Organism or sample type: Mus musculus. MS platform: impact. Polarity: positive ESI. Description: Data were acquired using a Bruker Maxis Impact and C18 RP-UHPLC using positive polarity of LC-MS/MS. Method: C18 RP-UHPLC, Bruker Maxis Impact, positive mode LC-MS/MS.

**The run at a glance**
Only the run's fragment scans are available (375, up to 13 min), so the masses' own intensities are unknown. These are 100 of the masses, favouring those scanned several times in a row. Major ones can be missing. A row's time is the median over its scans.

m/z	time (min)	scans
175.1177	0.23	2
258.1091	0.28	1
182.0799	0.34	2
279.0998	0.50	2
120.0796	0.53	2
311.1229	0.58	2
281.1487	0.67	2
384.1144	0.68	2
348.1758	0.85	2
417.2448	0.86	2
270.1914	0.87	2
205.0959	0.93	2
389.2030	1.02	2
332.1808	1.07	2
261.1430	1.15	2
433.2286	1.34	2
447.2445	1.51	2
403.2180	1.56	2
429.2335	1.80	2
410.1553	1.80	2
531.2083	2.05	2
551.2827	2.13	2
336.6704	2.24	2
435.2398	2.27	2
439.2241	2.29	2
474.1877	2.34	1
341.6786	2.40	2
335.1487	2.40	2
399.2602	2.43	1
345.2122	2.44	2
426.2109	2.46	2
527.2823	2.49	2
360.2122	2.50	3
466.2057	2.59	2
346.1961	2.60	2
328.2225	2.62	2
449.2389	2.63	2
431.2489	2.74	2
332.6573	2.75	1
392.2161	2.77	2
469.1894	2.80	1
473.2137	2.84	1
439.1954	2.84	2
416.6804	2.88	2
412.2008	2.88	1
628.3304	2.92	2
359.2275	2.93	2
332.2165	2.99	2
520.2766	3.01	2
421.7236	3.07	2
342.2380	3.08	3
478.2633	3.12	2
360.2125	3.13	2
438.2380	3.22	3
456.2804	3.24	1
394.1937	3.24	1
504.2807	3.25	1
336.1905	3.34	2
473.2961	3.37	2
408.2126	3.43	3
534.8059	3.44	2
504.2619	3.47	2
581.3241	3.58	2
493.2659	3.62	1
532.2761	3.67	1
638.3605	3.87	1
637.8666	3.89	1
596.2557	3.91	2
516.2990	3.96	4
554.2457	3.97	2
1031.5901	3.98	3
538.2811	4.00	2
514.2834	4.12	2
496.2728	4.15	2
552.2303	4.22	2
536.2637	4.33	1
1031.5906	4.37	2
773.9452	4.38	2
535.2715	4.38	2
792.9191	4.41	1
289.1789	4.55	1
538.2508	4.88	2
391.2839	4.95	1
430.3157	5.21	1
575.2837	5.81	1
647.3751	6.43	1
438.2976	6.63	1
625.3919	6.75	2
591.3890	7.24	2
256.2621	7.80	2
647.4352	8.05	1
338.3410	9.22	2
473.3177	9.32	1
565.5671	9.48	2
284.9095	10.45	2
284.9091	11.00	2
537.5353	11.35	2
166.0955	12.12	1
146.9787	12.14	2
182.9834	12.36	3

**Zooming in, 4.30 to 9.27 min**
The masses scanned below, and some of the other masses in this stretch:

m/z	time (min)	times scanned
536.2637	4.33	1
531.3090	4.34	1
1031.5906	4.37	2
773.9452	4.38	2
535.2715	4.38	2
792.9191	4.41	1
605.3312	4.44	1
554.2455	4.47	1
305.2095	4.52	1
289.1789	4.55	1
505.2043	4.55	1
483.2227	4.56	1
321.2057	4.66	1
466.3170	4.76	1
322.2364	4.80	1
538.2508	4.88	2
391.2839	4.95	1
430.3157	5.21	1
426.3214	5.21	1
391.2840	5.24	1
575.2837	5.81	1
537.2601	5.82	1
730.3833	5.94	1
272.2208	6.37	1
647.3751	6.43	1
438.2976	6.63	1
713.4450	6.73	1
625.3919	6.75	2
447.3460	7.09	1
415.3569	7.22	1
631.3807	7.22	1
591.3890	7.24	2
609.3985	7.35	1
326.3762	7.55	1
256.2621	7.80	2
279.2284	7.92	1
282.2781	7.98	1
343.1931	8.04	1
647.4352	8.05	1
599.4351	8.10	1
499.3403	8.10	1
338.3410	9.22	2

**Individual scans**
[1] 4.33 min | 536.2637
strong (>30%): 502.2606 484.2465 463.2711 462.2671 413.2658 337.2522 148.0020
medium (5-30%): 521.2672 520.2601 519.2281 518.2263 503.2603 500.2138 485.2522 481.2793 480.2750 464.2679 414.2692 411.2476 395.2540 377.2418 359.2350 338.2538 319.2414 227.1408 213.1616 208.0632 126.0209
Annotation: [M+Na]+ of C26H43NO7S; a weak lead is CC(CCC(=O)NCCS(=O)(=O)O)C1CCC2C3C(O)CC4CC(O)CCC4(C)C3CC(=O)C12C or something close to it.
Assigned peaks: 462.2671 C26H40NO4S+; 213.1616 C16H21+; 208.0632 C7H14NO4S+; 126.0209 C2H8NO3S+

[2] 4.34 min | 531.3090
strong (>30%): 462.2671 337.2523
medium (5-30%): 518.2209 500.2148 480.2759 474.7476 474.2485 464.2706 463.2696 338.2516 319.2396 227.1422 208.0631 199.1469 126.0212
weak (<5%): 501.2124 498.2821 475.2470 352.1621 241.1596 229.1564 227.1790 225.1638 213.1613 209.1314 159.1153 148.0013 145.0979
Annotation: Appears at about the same time as scan 1, and together they fit one molecule, C26H43NO7S, as [M+Na]+ there and [M+NH4]+ here. The ion is then C26H47N2O7S+.

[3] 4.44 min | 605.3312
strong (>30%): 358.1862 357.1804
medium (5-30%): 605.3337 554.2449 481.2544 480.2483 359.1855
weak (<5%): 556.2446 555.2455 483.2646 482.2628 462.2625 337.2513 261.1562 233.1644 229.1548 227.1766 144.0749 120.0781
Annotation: C34H45N4O6+; most likely C34H44N4O6 as [M+H]+. No structure assigned.
Chance of each structure for C34H44N4O6 [M+H]+: C=CC1=C(C)C(Cc2[nH]c(CC3N=C(CC4NC(=O)C(C)C4=CC)C(C)=C3CCC(=O)O)c(CCC(=O)OC)c2C)NC1=O 14%; something else 86%
Assigned peaks: 605.3337 precursor; 481.2544 C29H37O6+

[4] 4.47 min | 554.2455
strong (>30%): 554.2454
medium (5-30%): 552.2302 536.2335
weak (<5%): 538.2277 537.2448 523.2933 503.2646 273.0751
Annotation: Mass differences fit H2O to 536.2335. Candidate ion formulas, none certain: C29H36N3O8+ 0.08. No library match.

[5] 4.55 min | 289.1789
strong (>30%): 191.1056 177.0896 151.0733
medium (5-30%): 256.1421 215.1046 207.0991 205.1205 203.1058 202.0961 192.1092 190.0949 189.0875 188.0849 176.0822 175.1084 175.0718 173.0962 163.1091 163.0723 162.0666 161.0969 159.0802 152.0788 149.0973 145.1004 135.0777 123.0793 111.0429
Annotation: C18H25O3+; most likely C18H24O3 as [M+H]+. No structure assigned.
Assigned peaks: 256.1421 C17H20O2+•; 215.1046 C14H15O2+ loss of C4H10O; 207.0991 C12H15O3+ loss of C6H10; 205.1205 C13H17O2+ loss of C5H8O; 203.1058 C13H15O2+ loss of C5H10O; 202.0961 C13H14O2+•; 191.1056 C12H15O2+ loss of C6H10O; 177.0896 C11H13O2+; 176.0822 C11H12O2+•; 159.0802 C11H11O+; 151.0733 C9H11O2+; 145.1004 C11H13+; 123.0793 C8H11O+; 111.0429 C6H7O2+

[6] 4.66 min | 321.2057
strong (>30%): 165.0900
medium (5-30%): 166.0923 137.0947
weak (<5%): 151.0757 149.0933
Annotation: Tentatively 5'-Carboxy-alpha-chromanol, Cc1c(C)c2c(c(C)c1O)CCC(C)(CCCC(C)C(=O)O)O2 (C19H28O4, [M+H]+).
Chance of each structure for C19H28O4 [M+H]+: 5'-Carboxy-alpha-chromanol, Cc1c(C)c2c(c(C)c1O)CCC(C)(CCCC(C)C(=O)O)O2 62%; Cc1c(C)c2c(c(C)c1O)CCC(C)(CCC(=O)OC(C)C)O2 5%; something else 33%
Assigned peaks: 165.0900 C10H13O2+; 137.0947 C9H13O+

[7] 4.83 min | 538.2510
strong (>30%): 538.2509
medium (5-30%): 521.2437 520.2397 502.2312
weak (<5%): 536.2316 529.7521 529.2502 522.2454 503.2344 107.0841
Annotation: Mass differences fit H2O to 520.2397. Candidate ion formulas, none certain: C34H37NO3P+ 0.65; C27H37N3NaO7+ 0.31. Top candidate: [M+H]+ of C34H36NO3P. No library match.

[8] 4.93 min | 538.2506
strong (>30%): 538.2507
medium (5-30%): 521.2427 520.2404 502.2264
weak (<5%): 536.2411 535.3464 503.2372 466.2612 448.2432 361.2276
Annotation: Mass differences fit 2 H2O to 502.2264. Candidate ion formulas, none certain: C27H37N3NaO7+ 0.34. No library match.

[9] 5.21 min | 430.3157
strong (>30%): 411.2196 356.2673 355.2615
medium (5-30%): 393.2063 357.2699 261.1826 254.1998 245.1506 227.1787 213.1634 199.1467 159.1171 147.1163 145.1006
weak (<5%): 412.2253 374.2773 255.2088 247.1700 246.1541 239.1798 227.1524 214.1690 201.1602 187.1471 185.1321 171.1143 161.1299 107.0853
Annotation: Ion formula C23H44NO6+; adduct and structure open. This scan alone may not settle the call. Some main peaks are unassigned, so the spectrum may be mixed.

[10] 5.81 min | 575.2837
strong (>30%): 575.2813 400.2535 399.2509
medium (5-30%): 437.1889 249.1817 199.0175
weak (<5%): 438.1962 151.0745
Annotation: Best ion formula, uncertain: C29H44NaO10+. This scan alone may not settle the call.
Assigned peaks: 575.2813 precursor; 399.2509 C25H35O4+; 151.0745 C9H11O2+

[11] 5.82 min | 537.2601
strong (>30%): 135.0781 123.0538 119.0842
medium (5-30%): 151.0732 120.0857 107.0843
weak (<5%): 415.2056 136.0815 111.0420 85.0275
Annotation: Low-mass fragments fit 119.0842 C9H11+, 107.0843 C8H11+. No confident formula. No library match.

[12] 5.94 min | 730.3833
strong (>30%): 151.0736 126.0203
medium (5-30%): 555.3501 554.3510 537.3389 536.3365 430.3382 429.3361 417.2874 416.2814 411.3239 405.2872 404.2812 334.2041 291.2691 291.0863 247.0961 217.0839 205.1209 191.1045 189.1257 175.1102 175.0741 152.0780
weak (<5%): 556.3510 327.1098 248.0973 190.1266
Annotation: C36H60NO12S+; most likely C36H59NO12S as [M+H]+. No structure assigned.
Chance of each structure for C36H59NO12S [M+H]+: Cc1c(OC2OC(C(=O)O)C(O)C(O)C2O)cc2c(c1C)OC(C)(CCCC(C)CCCC(C)CCCC(C)C(=O)NCCS(=O)(=O)O)CC2 (in silico) 17%; something else 83%
Assigned peaks: 416.2814 C22H42NO4S+; 404.2812 C21H42NO4S+; 334.2041 C16H32NO4S+; 327.1098 C12H23O8S+; 217.0839 C13H13O3+; 205.1209 C13H17O2+; 191.1045 C12H15O2+; 189.1257 C13H17O+; 175.1102 C12H15O+; 175.0741 C11H11O2+; 151.0736 C9H11O2+; 126.0203 C2H8NO3S+

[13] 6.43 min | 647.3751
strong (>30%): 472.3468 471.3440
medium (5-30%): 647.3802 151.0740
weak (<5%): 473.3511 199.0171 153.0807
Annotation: C34H56NaO10+; most likely C34H56O10 as [M+Na]+. No structure assigned.
Assigned peaks: 151.0740 C9H11O2+

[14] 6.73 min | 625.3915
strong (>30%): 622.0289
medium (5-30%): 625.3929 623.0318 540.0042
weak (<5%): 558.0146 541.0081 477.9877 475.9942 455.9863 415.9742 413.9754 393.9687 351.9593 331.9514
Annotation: Best ion formula, uncertain: C34H57O10+. The call may need more than this one scan. Some main peaks are unassigned, so the spectrum may be mixed.

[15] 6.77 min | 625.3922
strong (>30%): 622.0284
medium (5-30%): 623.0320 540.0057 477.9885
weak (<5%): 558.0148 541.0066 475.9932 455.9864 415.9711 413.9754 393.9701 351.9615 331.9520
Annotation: Best ion formula, uncertain: C34H57O10+. The call may need more than this one scan. Some main peaks are unassigned, so the spectrum may be mixed.

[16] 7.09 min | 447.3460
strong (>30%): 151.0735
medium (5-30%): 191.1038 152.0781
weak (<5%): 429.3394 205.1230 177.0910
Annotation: Best ion formula, uncertain: C28H47O4+. Another ion of the same compound would help confirm this.
Assigned peaks: 191.1038 C12H15O2+; 177.0910 C11H13O2+; 151.0735 C9H11O2+

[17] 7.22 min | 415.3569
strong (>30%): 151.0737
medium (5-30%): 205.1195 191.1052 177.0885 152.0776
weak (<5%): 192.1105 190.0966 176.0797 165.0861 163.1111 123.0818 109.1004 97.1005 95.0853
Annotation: C28H47O2+; most likely C28H46O2 as [M+H]+. No structure assigned.
Chance of each structure for C28H46O2 [M+H]+: CC(C)=CCCC(C)CCCC(C)CCCC1(C)CCc2cc(O)c(C)c(C)c2O1 21%; CC(C)=CCCC(C)CCCC(C)CCCC1(C)CCc2c(C)c(O)cc(C)c2O1 13%; something else 66%
Assigned peaks: 205.1195 C13H17O2+; 191.1052 C12H15O2+; 177.0885 C11H13O2+; 151.0737 C9H11O2+

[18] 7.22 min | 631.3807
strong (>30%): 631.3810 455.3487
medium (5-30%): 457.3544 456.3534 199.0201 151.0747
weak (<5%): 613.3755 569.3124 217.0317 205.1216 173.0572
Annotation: C34H56NaO9+; most likely C34H56O9 as [M+Na]+. No structure assigned.
Assigned peaks: 631.3810 precursor; 199.0201 C6H8NaO6+; 151.0747 C9H11O2+

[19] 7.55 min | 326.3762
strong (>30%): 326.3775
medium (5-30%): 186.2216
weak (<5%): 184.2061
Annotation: [M]+ of C22H48N; a weak lead is Didecyl-dimethylammonium, CCCCCCCCCC[N+](C)(C)CCCCCCCCCC or something close to it. Likely class: Organonitrogen compounds. This scan alone may not settle the call.
Assigned peaks: 326.3775 precursor; 186.2216 C12H28N+

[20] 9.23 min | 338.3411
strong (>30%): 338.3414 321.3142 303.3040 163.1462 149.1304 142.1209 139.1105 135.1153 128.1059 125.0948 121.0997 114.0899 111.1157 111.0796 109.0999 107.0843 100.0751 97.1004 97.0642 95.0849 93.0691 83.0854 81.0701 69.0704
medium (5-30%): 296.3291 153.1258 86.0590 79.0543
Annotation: C22H44NO+; most likely C22H43NO as [M+H]+. No structure assigned.
Assigned peaks: 338.3414 precursor; 321.3142 C22H41O+ loss of NH3; 303.3040 C22H39+ loss of H2O + NH3; 296.3291 C20H42N+ loss of C2H2O; 163.1462 C12H19+; 153.1258 C10H17O+; 149.1304 C11H17+; 142.1209 C8H16NO+; 139.1105 C9H15O+; 135.1153 C10H15+; 128.1059 C7H14NO+; 125.0948 C8H13O+; 121.0997 C9H13+; 114.0899 C6H12NO+; 111.1157 C8H15+; 111.0796 C7H11O+; 109.0999 C8H13+; 107.0843 C8H11+; 100.0751 C5H10NO+; 97.1004 C7H13+; 97.0642 C6H9O+; 95.0849 C7H11+; 93.0691 C7H9+; 86.0590 C4H8NO+; 83.0854 C6H11+; 81.0701 C6H9+; 79.0543 C6H7+; 69.0704 C5H9+

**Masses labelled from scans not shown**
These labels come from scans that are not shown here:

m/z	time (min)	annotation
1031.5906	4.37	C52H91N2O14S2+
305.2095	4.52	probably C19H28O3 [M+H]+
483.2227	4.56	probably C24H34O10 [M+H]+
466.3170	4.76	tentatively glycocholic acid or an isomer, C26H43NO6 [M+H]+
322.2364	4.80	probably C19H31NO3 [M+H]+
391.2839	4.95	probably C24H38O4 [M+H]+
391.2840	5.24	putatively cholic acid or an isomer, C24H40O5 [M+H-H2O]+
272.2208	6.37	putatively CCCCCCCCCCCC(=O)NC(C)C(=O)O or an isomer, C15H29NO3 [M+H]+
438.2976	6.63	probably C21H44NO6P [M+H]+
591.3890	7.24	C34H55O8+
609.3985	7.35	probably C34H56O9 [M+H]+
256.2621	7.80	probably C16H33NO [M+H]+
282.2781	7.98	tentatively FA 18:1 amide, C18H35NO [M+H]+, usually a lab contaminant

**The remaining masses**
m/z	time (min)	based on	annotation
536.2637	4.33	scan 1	tentatively CC(CCC(=O)NCCS(=O)(=O)O)C1CCC2C3C(O)CC4CC(O)CCC4(C)C3CC(=O)C12C or an isomer, C26H43NO7S [M+Na]+
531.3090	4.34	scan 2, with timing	probably [M+NH4]+ of the molecule that gives 536.2637 (C26H43NO7S)
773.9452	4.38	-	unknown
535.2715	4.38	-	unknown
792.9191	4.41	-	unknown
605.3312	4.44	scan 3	probably C34H44N4O6 [M+H]+
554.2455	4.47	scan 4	unknown
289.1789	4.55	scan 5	probably C18H24O3 [M+H]+
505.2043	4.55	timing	probably [M+Na]+ of the molecule that gives 483.2227 (C24H34O10)
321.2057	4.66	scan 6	tentatively 5'-Carboxy-alpha-chromanol, C19H28O4 [M+H]+
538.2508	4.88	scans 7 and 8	unknown
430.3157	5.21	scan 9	probably C23H44NO6+ (the spectrum may be mixed)
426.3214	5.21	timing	probably [M+NH4]+ of the molecule that gives 391.2840 (putatively cholic acid or an isomer)
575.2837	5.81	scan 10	tentatively C29H44NaO10+
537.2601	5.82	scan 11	unknown
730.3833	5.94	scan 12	probably C36H59NO12S [M+H]+
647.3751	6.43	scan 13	probably C34H56O10 [M+Na]+
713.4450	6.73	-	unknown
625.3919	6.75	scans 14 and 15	tentatively C34H57O10+ (the spectrum may be mixed)
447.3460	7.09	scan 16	tentatively C28H47O4+
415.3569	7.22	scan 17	probably C28H46O2 [M+H]+
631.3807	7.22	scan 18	probably C34H56O9 [M+Na]+
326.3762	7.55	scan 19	tentatively Didecyl-dimethylammonium or an isomer, C22H48N [M]+, usually a lab contaminant
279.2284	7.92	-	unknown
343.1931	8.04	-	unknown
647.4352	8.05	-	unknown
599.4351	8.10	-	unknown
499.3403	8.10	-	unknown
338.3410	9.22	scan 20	probably C22H43NO [M+H]+

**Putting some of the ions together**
- At 4.33 min, 2 masses probably come from one molecule, tentatively CC(CCC(=O)NCCS(=O)(=O)O)C1CCC2C3C(O)CC4CC(O)CCC4(C)C3CC(=O)C12C or an isomer (C26H43NO7S): 536.2637 [M+Na]+ and 531.3090 [M+NH4]+.
- At 4.56 min, 2 masses probably come from one molecule, C24H34O10: 483.2227 [M+H]+ and 505.2043 [M+Na]+.
- At 5.24 min, 2 masses probably come from one molecule, putatively cholic acid or an isomer (C24H40O5): 391.2840 [M+H-H2O]+ and 426.3214 [M+NH4]+.